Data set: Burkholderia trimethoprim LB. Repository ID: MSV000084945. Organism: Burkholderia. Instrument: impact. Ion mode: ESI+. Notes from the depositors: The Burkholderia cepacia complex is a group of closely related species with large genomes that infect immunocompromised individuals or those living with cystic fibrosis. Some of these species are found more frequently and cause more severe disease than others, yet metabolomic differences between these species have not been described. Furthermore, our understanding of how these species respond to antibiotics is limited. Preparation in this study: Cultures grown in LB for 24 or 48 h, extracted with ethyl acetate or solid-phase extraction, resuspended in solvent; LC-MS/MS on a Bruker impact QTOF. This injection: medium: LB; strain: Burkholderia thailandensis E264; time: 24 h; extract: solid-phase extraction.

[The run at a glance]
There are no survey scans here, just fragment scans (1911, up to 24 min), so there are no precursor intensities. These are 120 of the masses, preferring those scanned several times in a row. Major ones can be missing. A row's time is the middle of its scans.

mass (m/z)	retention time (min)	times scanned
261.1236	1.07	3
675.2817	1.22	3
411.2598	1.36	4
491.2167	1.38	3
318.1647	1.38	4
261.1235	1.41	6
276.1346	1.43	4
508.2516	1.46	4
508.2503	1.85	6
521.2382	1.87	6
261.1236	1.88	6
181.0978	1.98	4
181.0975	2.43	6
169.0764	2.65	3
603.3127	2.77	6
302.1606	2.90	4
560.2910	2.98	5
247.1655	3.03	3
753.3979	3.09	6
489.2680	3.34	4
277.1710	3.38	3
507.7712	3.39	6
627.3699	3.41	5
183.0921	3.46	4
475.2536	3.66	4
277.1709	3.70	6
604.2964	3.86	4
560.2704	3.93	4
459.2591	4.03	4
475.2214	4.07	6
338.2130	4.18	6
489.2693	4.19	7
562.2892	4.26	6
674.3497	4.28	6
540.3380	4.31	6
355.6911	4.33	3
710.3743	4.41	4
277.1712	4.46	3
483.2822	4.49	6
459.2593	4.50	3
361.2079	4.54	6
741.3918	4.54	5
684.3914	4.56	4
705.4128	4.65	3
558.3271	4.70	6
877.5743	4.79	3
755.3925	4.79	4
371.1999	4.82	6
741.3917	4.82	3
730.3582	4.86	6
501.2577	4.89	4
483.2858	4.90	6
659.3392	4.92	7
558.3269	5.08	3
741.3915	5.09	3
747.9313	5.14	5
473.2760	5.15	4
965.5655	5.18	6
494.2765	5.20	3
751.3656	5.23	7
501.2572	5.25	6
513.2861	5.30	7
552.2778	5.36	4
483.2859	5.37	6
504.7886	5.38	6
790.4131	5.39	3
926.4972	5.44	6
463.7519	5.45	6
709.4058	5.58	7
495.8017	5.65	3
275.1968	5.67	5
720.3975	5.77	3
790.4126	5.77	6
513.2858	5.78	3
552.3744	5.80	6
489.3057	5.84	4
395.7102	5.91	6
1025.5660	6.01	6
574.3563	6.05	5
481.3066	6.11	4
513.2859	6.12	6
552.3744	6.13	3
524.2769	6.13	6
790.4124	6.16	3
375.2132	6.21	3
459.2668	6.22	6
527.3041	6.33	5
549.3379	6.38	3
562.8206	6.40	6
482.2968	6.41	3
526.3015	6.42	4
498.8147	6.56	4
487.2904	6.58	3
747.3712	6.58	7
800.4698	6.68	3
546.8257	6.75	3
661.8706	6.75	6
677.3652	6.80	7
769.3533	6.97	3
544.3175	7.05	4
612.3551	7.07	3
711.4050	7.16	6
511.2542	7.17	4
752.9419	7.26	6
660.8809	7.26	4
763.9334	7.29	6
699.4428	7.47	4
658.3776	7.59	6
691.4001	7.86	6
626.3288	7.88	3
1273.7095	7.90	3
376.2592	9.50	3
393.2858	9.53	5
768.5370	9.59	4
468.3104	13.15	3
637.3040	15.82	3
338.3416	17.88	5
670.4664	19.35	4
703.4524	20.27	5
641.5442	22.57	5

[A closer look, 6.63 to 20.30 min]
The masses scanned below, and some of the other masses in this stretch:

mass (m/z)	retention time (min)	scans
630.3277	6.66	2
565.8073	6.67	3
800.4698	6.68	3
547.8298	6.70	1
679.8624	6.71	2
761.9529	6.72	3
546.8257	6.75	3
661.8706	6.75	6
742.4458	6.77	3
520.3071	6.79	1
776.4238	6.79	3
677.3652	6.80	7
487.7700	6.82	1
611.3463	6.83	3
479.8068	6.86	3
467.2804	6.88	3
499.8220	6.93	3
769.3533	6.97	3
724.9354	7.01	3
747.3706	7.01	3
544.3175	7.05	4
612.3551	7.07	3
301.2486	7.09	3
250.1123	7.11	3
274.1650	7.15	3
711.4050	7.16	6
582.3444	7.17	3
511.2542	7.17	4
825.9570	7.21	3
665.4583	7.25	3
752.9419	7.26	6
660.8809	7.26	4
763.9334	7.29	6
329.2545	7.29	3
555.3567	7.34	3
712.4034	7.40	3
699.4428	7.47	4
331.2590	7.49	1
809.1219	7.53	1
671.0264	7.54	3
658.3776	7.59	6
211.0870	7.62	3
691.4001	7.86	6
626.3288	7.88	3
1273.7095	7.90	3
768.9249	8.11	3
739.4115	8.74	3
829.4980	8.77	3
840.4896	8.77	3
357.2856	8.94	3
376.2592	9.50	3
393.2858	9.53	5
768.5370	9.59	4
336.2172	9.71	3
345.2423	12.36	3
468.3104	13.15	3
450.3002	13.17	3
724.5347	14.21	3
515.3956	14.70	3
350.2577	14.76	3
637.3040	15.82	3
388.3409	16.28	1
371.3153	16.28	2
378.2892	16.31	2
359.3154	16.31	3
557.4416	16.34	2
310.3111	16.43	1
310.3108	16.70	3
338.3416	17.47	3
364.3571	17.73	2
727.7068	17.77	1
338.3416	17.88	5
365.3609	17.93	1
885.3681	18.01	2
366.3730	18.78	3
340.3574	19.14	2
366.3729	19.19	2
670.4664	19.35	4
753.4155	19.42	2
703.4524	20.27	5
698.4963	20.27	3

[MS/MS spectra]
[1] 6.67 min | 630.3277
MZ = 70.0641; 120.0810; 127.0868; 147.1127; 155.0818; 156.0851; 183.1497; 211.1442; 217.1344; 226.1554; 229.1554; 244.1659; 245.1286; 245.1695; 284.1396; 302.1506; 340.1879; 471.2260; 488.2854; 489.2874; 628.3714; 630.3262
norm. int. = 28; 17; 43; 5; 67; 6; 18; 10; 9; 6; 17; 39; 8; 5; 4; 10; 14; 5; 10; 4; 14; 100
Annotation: Low-mass fragments fit 147.1127 C6H15N2O2+.

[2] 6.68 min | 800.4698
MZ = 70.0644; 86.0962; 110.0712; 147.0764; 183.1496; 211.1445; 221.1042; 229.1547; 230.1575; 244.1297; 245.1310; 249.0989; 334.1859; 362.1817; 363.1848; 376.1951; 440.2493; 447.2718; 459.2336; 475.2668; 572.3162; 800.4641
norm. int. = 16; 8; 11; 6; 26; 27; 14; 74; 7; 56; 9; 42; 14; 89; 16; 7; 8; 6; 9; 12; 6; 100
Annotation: Low-mass fragments fit 147.0764 C5H11N2O3+, 110.0712 C5H8N3+, 86.0962 C5H12N+, 70.0644 C4H8N+. Possible markers: 70.0644 (proline immonium).

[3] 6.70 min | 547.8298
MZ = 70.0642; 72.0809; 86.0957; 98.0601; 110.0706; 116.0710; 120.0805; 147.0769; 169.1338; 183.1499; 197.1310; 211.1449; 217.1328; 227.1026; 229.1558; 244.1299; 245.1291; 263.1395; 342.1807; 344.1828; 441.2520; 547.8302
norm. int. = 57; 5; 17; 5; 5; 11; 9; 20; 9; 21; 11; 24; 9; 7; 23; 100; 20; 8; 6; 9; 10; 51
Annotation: Low-mass fragments fit 116.0710 C5H10NO2+, 86.0957 C5H12N+, 72.0809 C4H10N+. Possible markers: 86.0957 (leucine or isoleucine immonium).

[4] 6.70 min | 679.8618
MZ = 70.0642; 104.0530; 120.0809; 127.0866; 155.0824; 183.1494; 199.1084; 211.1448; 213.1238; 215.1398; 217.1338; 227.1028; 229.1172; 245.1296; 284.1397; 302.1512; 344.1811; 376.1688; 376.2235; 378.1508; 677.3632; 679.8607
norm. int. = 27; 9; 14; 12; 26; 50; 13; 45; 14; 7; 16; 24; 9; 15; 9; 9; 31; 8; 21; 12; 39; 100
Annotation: No confident match or formula.

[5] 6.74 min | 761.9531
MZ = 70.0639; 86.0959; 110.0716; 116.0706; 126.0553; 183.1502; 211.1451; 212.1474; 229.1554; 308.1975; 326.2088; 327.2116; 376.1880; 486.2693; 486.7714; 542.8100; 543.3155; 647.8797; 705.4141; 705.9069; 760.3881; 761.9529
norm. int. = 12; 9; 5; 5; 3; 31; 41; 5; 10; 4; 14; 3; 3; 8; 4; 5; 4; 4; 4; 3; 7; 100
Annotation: Low-mass fragments fit 116.0706 C5H10NO2+, 86.0959 C5H12N+. Possible markers: 86.0959 (leucine or isoleucine immonium).

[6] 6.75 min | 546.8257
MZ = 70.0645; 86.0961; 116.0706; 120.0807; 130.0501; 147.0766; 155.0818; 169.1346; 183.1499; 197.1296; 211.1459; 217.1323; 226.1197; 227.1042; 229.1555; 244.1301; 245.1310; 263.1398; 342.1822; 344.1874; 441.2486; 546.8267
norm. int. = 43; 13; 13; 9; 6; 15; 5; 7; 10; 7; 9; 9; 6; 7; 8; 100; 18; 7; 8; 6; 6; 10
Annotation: Low-mass fragments fit 169.1346 C9H17N2O+, 147.0766 C5H11N2O3+, 130.0501 C5H8NO3+, 116.0706 C5H10NO2+, 86.0961 C5H12N+, 70.0645 C4H8N+. Possible markers: 70.0645 (proline immonium).

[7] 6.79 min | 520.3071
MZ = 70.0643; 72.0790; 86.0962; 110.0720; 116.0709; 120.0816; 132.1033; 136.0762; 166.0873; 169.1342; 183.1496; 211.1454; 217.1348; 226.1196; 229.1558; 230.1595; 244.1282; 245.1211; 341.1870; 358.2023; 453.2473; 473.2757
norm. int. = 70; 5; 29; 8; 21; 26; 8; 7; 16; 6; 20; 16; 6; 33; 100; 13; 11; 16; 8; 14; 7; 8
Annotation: Low-mass fragments fit 116.0709 C5H10NO2+, 86.0962 C5H12N+, 70.0643 C4H8N+. Possible markers: 86.0962 (leucine or isoleucine immonium), 70.0643 (proline immonium).

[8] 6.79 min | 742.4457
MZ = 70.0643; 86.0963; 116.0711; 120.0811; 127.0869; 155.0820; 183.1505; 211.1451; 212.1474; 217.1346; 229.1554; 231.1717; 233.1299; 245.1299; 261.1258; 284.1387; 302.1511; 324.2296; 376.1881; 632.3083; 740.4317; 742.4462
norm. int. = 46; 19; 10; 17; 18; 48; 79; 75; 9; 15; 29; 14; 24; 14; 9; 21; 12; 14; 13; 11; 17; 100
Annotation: C38H60N7O8+; most likely C38H59N7O8 as [M+H]+. No structure assigned. (p = 0.80).
Chance of each structure for C38H59N7O8 [M+H]+: CCC(C)C(NC(=O)C(NC(=O)C1CCCN1C(=O)C(Cc1ccccc1)NC(=O)C1CCCN1C(=O)CN)C(C)CC)C(=O)NC(C(=O)O)C(C)C, p=0.27; CCC(C)C(NC(=O)C1CCCN1C(=O)C(Cc1ccccc1)NC(=O)C1CCCN1C(=O)CN)C(=O)NC(CC(C)C)C(=O)NC(C(=O)O)C(C)C, p=0.10; not listed, p=0.63
Peaks: 742.4462 C38H60N7O8+ precursor; 324.2296 C17H30N3O3+; 302.1511 C16H20N3O3+; 261.1258 C17H15N3+•; 245.1299 C14H17N2O2+; 233.1299 C13H17N2O2+; 231.1717 C11H23N2O3+; 217.1346 C13H17N2O+; 211.1451 C11H19N2O2+; 155.0820 C7H11N2O2+; 127.0869 C6H11N2O+; 116.0711 C5H10NO2+; 86.0963 C5H12N+; 70.0643 C4H8N+

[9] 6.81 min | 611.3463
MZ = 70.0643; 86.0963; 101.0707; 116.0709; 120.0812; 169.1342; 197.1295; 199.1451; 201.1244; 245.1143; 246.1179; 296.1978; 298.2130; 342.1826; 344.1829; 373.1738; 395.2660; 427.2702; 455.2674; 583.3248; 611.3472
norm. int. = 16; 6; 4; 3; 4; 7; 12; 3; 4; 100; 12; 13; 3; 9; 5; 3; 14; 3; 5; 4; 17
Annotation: Low-mass fragments fit 86.0963 C5H12N+, 70.0643 C4H8N+. Possible markers: 70.0643 (proline immonium).

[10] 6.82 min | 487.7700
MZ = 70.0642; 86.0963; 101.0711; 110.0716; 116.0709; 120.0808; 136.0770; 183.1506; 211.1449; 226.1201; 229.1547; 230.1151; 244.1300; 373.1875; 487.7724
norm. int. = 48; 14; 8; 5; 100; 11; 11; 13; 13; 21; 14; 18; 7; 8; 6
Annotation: Low-mass fragments fit 136.0770 C8H10NO+, 116.0709 C5H10NO2+, 101.0711 C4H9N2O+, 86.0963 C5H12N+.

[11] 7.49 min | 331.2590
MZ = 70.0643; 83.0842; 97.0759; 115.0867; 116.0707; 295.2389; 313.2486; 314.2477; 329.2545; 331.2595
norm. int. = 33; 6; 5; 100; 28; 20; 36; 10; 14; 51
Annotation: Tentatively 3-hydroxylauroyl ornithine, CCCCCCCCCC(O)CC(=O)NC(CCCN)C(=O)O or a related isomer (C17H34N2O4, [M+H]+). (p = 0.60).
Peaks: 313.2486 C17H33N2O3+; 295.2389 C17H31N2O2+; 116.0707 C5H10NO2+; 115.0867 C5H11N2O+; 97.0759 C5H9N2+; 70.0643 C4H8N+

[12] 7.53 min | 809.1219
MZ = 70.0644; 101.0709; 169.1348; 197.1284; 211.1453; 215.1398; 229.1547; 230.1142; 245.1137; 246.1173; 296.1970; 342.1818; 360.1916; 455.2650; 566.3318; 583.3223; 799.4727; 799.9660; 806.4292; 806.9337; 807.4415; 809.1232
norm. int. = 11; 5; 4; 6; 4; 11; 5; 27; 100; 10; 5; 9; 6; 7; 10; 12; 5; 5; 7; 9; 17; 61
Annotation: Low-mass fragments fit 101.0709 C4H9N2O+, 70.0644 C4H8N+.

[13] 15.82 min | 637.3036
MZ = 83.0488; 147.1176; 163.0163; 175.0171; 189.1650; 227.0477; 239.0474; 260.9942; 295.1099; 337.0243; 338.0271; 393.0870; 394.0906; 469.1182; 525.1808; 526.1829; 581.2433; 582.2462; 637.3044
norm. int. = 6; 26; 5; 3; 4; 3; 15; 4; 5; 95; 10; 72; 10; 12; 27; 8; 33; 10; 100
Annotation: Tentative composition C33H51O8P2+. (p = 0.58).
Chance of each structure for C33H50O8P2 [M+H]+: CC(C)(C)c1ccc(OP2(=O)OCC3(CO2)COP(=O)(Oc2ccc(C(C)(C)C)cc2C(C)(C)C)OC3)c(C(C)(C)C)c1, p=0.47; not listed, p=0.53
Peaks: 637.3044 C33H51O8P2+ precursor; 581.2433 C29H43O8P2+; 525.1808 C25H35O8P2+; 469.1182 C21H27O8P2+; 393.0870 C15H23O8P2+; 337.0243 C11H15O8P2+; 295.1099 C15H20O4P+; 239.0474 C11H12O4P+; 189.1650 C14H21+; 163.0163 C5H8O4P+; 147.1176 C11H15+; 83.0488 C5H7O+

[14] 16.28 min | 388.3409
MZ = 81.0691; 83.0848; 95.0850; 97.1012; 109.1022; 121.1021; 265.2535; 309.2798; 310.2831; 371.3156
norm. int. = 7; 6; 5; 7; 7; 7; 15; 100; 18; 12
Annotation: Tentatively 2-(2-hydroxyethoxy)ethyl (Z)-octadec-9-enoate, CCCCCCCCC=CCCCCCCCC(=O)OCCOCCO or a related isomer (C22H42O4, [M+NH4]+). (p = 0.56).
Peaks: 371.3156 C22H43O4+; 309.2798 C20H37O2+; 121.1021 C9H13+; 109.1022 C8H13+; 97.1012 C7H13+; 95.0850 C7H11+; 83.0848 C6H11+; 81.0691 C6H9+

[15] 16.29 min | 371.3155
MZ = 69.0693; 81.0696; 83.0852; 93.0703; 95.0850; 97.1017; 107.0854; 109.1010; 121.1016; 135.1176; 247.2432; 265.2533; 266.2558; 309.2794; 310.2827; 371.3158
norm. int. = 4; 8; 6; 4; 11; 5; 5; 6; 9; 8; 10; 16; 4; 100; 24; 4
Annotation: Appears at about the same time as scan 14, and together they fit one molecule, C22H42O4, as [M+NH4]+ there and [M+H]+ here. Tentatively 2-(2-hydroxyethoxy)ethyl (Z)-octadec-9-enoate, CCCCCCCCC=CCCCCCCCC(=O)OCCOCCO or a related isomer (C22H42O4, [M+H]+). (p = 0.57).
Peaks: 371.3158 C22H43O4+ precursor; 309.2794 C20H37O2+; 265.2533 C18H33O+; 135.1176 C10H15+; 121.1016 C9H13+; 109.1010 C8H13+; 107.0854 C8H11+; 97.1017 C7H13+; 95.0850 C7H11+; 93.0703 C7H9+; 83.0852 C6H11+; 81.0696 C6H9+; 69.0693 C5H9+

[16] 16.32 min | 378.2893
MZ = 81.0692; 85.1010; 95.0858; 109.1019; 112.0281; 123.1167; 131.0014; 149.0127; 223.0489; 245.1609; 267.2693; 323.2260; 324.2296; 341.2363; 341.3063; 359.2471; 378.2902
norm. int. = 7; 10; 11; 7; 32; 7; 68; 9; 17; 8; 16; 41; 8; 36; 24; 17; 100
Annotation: Low-mass fragments fit 123.1167 C9H15+, 109.1019 C8H13+, 95.0858 C7H11+, 85.1010 C6H13+.

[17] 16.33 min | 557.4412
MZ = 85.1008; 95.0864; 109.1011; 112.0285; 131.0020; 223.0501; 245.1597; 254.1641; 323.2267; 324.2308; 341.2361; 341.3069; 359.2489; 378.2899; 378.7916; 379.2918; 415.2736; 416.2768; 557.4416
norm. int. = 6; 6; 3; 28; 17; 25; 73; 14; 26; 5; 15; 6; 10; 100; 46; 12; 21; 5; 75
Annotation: Low-mass fragments fit 95.0864 C7H11+, 85.1008 C6H13+.

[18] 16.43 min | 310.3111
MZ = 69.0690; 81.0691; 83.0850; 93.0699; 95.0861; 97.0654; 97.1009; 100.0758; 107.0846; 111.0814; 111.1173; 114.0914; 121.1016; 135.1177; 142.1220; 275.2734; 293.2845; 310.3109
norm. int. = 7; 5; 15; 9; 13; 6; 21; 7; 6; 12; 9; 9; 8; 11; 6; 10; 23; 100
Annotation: C20H40NO+; most likely C20H39NO as [M+H]+. No structure assigned. (p = 0.82).
Peaks: 310.3109 C20H40NO+ precursor; 293.2845 C20H37O+; 275.2734 C20H35+; 142.1220 C8H16NO+; 135.1177 C10H15+; 121.1016 C9H13+; 114.0914 C6H12NO+; 111.1173 C8H15+; 111.0814 C7H11O+; 100.0758 C5H10NO+; 97.1009 C7H13+; 97.0654 C6H9O+; 95.0861 C7H11+; 93.0699 C7H9+; 83.0850 C6H11+; 81.0691 C6H9+

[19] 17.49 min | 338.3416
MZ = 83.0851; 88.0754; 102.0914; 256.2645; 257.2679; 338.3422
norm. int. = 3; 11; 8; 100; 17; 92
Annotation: Likely N-cyclohexylhexadecanamide, CCCCCCCCCCCCCCCC(=O)NC1CCCCC1 or a close isomer (C22H43NO, [M+H]+). (p = 0.75).
Peaks: 338.3422 C22H44NO+ precursor; 256.2645 C16H34NO+; 102.0914 C5H12NO+; 88.0754 C4H10NO+

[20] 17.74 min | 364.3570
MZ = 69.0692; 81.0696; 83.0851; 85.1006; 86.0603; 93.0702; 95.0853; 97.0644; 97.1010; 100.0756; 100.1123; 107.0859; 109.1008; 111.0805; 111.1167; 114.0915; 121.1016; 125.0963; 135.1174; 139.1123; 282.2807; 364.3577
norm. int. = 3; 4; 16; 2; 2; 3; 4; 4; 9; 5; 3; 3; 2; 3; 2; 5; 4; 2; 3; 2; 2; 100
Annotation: C24H46NO+; most likely C24H45NO as [M+H]+. No structure assigned. (p = 0.73).
Peaks: 364.3577 C24H46NO+ precursor; 282.2807 C18H36NO+; 139.1123 C9H15O+; 135.1174 C10H15+; 125.0963 C8H13O+; 121.1016 C9H13+; 114.0915 C6H12NO+; 111.1167 C8H15+; 111.0805 C7H11O+; 109.1008 C8H13+; 107.0859 C8H11+; 100.1123 C6H14N+; 100.0756 C5H10NO+; 97.1010 C7H13+; 97.0644 C6H9O+; 95.0853 C7H11+; 93.0702 C7H9+; 86.0603 C4H8NO+; 85.1006 C6H13+; 83.0851 C6H11+; 81.0696 C6H9+; 69.0692 C5H9+

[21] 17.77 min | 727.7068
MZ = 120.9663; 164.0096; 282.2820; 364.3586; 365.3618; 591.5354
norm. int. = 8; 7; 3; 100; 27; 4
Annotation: Elutes with scan 20, and together they fit one molecule, C24H45NO, as [M+H]+ there and [2M+H]+ here. So this ion is probably C48H91N2O2+.
Peaks: 364.3586 C24H46NO+

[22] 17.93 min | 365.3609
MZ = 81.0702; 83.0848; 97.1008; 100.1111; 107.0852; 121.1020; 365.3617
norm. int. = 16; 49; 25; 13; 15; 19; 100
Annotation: Tentative composition C24H46NO+. The selected precursor is its M+1 isotope peak. (p = 0.75)

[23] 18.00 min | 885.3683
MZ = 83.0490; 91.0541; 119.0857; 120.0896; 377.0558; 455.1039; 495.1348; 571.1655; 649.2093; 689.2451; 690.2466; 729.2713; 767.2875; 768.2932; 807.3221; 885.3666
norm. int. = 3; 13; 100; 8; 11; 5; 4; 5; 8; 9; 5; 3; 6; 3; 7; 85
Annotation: Tentatively CC(C)(c1ccccc1)c1ccc(OP2(=O)OCC3(CO2)COP(=O)(Oc2ccc(C(C)(C)c4ccccc4)cc2C(C)(C)c2ccccc2)OC3)c(C(C)(C)c2ccccc2)c1 (C53H58O8P2, [M+H]+). (p = 0.55).
Chance of each structure for C53H58O8P2 [M+H]+: CC(C)(c1ccccc1)c1ccc(OP2(=O)OCC3(CO2)COP(=O)(Oc2ccc(C(C)(C)c4ccccc4)cc2C(C)(C)c2ccccc2)OC3)c(C(C)(C)c2ccccc2)c1, p=0.55; not listed, p=0.45
Peaks: 885.3666 C53H59O8P2+ precursor; 807.3221 C47H53O8P2+; 119.0857 C9H11+; 91.0541 C7H7+

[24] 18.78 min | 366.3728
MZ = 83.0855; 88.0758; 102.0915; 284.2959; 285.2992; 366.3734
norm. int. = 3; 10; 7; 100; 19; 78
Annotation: Likely N-cyclohexyloctadecanamide, CCCCCCCCCCCCCCCCCC(=O)NC1CCCCC1 or a close isomer (C24H47NO, [M+H]+). (p = 0.78).
Peaks: 366.3734 C24H48NO+ precursor; 284.2959 C18H38NO+; 102.0915 C5H12NO+; 88.0758 C4H10NO+

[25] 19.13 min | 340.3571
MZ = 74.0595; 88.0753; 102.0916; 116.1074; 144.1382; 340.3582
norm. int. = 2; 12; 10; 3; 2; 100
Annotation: Tentatively Docosanamide, CCCCCCCCCCCCCCCCCCCCCC(N)=O or a related isomer (C22H45NO, [M+H]+). (p = 0.69). Likely class: Fatty Acyls.
Peaks: 340.3582 C22H46NO+ precursor; 144.1382 C8H18NO+; 116.1074 C6H14NO+; 102.0916 C5H12NO+; 88.0753 C4H10NO+; 74.0595 C3H8NO+

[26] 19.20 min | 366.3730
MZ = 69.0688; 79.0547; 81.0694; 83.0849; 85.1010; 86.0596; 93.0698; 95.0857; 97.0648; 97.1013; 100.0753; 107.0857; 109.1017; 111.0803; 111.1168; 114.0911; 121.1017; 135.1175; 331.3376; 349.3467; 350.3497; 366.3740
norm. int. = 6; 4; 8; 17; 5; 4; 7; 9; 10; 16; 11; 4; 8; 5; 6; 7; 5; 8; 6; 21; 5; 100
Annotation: C24H48NO+; most likely C24H47NO as [M+H]+. No structure assigned. (p = 0.94). Likely class: Fatty Acyls.
Peaks: 366.3740 C24H48NO+ precursor; 349.3467 C24H45O+; 331.3376 C24H43+; 135.1175 C10H15+; 121.1017 C9H13+; 114.0911 C6H12NO+; 111.1168 C8H15+; 111.0803 C7H11O+; 109.1017 C8H13+; 107.0857 C8H11+; 100.0753 C5H10NO+; 97.1013 C7H13+; 97.0648 C6H9O+; 95.0857 C7H11+; 93.0698 C7H9+; 86.0596 C4H8NO+; 85.1010 C6H13+; 83.0849 C6H11+; 81.0694 C6H9+; 79.0547 C6H7+

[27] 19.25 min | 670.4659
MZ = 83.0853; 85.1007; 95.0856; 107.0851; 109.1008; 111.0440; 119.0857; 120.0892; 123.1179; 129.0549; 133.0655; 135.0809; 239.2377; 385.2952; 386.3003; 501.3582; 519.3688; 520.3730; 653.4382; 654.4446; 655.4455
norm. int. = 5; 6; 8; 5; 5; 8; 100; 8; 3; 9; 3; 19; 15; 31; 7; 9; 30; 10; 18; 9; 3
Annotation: Tentative composition C40H64NO7+. (p = 0.70).
Chance of each structure for C40H60O7 [M+NH4]+: CCCCCCCCCCCCCCCC(=O)OCC(O)C1OC(c2ccc(C)c(C)c2)OC2COC(c3ccc(C)c(C)c3)OC21 (in silico), p=0.11; CCCCCCCCCCCCCCCC(=O)OC(CO)C1OC(c2ccc(C)c(C)c2)OC2COC(c3ccc(C)c(C)c3)OC21 (in silico), p=0.03; not listed, p=0.86
Peaks: 519.3688 C31H51O6+; 501.3582 C31H49O5+; 385.2952 C22H41O5+; 239.2377 C16H31O+; 135.0809 C9H11O+; 129.0549 C6H9O3+; 119.0857 C9H11+; 111.0440 C6H7O2+; 109.1008 C8H13+; 107.0851 C8H11+; 95.0856 C7H11+; 85.1007 C6H13+; 83.0853 C6H11+

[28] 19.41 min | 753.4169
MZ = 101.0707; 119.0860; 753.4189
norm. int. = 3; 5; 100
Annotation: Reads as siloxane background ion. A better scan would help confirm this. (p = 0.91)

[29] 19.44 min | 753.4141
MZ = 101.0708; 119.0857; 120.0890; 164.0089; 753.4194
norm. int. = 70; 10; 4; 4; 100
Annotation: Reads as siloxane background ion. A better scan would help confirm this. (p = 0.82)

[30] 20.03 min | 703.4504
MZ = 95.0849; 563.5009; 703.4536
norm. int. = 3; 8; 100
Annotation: Tentative composition C42H64NaO7+. A better scan would help confirm this.

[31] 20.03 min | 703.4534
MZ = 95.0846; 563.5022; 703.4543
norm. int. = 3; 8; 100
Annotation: Tentative composition C42H64NaO7+. A better scan would help confirm this.

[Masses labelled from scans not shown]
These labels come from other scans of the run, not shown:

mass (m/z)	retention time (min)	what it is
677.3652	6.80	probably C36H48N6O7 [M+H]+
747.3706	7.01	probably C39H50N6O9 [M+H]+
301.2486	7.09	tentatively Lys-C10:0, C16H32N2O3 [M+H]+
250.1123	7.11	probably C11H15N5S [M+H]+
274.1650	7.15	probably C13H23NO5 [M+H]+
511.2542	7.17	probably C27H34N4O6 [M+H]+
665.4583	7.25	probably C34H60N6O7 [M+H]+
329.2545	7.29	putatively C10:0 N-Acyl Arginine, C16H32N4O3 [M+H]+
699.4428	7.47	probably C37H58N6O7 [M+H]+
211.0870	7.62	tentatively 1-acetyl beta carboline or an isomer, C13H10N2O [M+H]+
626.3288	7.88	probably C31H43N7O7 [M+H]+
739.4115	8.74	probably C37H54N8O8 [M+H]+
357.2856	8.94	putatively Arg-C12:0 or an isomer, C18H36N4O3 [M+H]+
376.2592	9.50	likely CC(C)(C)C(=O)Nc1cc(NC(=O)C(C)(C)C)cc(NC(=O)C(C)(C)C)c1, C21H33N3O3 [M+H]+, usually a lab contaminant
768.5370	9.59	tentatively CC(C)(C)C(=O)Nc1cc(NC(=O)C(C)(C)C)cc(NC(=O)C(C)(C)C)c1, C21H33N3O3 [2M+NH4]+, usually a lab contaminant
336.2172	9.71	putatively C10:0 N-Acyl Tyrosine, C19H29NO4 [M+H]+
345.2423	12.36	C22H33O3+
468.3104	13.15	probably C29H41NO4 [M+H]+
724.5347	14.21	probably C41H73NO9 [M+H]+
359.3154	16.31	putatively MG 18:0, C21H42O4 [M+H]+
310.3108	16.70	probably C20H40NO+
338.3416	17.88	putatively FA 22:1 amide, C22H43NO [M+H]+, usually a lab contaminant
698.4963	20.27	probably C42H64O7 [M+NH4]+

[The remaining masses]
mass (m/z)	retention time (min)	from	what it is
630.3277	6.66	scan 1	unlabelled
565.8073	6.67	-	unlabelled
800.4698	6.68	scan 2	unlabelled
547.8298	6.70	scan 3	unlabelled
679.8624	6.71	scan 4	unlabelled
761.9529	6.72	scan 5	unlabelled
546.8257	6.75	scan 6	unlabelled
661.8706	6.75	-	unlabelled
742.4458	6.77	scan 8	probably C38H59N7O8 [M+H]+
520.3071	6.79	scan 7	unlabelled
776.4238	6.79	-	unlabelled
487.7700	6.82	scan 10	unlabelled
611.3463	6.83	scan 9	unlabelled
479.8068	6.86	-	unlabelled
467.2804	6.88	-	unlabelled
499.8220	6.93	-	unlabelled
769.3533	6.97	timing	probably [M+Na]+ of the molecule that gives 747.3706 (C39H50N6O9)
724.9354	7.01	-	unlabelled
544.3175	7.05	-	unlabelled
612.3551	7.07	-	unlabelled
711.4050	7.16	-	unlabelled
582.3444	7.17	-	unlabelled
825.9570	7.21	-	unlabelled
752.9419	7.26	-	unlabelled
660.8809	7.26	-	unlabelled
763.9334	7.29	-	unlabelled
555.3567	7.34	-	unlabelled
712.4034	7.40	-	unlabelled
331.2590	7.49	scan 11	tentatively 3-hydroxylauroyl ornithine or an isomer, C17H34N2O4 [M+H]+
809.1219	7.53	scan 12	unlabelled
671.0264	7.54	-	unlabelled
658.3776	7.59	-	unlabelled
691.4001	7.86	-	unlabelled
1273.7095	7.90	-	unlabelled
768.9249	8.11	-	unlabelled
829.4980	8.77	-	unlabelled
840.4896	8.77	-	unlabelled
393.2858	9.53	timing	probably [M+NH4]+ of the molecule that gives 376.2592 (C21H33N3O3), usually a lab contaminant
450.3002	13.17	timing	probably [M+H-H2O]+ of the molecule that gives 468.3104 (C29H41NO4)
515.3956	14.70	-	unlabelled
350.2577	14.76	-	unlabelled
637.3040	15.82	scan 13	tentatively C33H51O8P2+
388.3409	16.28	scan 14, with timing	probably [M+NH4]+ of the molecule that gives 371.3153 (C22H42O4), usually a lab contaminant
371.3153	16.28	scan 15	tentatively 2-(2-hydroxyethoxy)ethyl (Z)-octadec-9-enoate or an isomer, C22H42O4 [M+H]+, usually a lab contaminant
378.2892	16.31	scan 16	unlabelled
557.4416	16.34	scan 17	unlabelled
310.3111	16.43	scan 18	probably C20H39NO [M+H]+
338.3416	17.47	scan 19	likely N-cyclohexylhexadecanamide or an isomer, C22H43NO [M+H]+, usually a lab contaminant
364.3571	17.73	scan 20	probably C24H45NO [M+H]+
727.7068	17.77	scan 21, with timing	probably [2M+H]+ of the molecule that gives 364.3571 (C24H45NO)
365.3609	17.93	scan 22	perhaps an isotope peak of C24H46NO+
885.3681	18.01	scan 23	tentatively CC(C)(c1ccccc1)c1ccc(OP2(=O)OCC3(CO2)COP(=O)(Oc2ccc(C(C)(C)c4ccccc4)cc2C(C)(C)c2ccccc2)OC3)c(C(C)(C)c2ccccc2)c1, C53H58O8P2 [M+H]+, usually a lab contaminant
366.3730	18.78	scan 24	likely N-cyclohexyloctadecanamide or an isomer, C24H47NO [M+H]+, usually a lab contaminant
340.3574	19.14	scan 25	tentatively Docosanamide or an isomer, C22H45NO [M+H]+, usually a lab contaminant
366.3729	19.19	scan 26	probably C24H47NO [M+H]+
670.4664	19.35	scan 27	tentatively C40H64NO7+
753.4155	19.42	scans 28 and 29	probably a siloxane background ion
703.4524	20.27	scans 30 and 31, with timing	probably [M+Na]+ of the molecule that gives 698.4963 (C42H64O7)

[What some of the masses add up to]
- At 7.01 min, 2 masses probably come from one molecule, C39H50N6O9: 747.3706 [M+H]+ and 769.3533 [M+Na]+.
- At 9.50 min, 2 masses probably come from one molecule, likely CC(C)(C)C(=O)Nc1cc(NC(=O)C(C)(C)C)cc(NC(=O)C(C)(C)C)c1 (C21H33N3O3), usually a lab contaminant: 376.2592 [M+H]+ and 393.2858 [M+NH4]+.
- At 13.15 min, 2 masses probably come from one molecule, C29H41NO4: 468.3104 [M+H]+ and 450.3002 [M+H-H2O]+.
- At 16.28 min, 2 masses probably come from one molecule, tentatively 2-(2-hydroxyethoxy)ethyl (Z)-octadec-9-enoate or an isomer (C22H42O4), usually a lab contaminant: 371.3153 [M+H]+ and 388.3409 [M+NH4]+.
- At 17.73 min, 2 masses probably come from one molecule, C24H45NO: 364.3571 [M+H]+ and 727.7068 [2M+H]+.
- At 20.27 min, 2 masses probably come from one molecule, C42H64O7: 698.4963 [M+NH4]+ and 703.4524 [M+Na]+.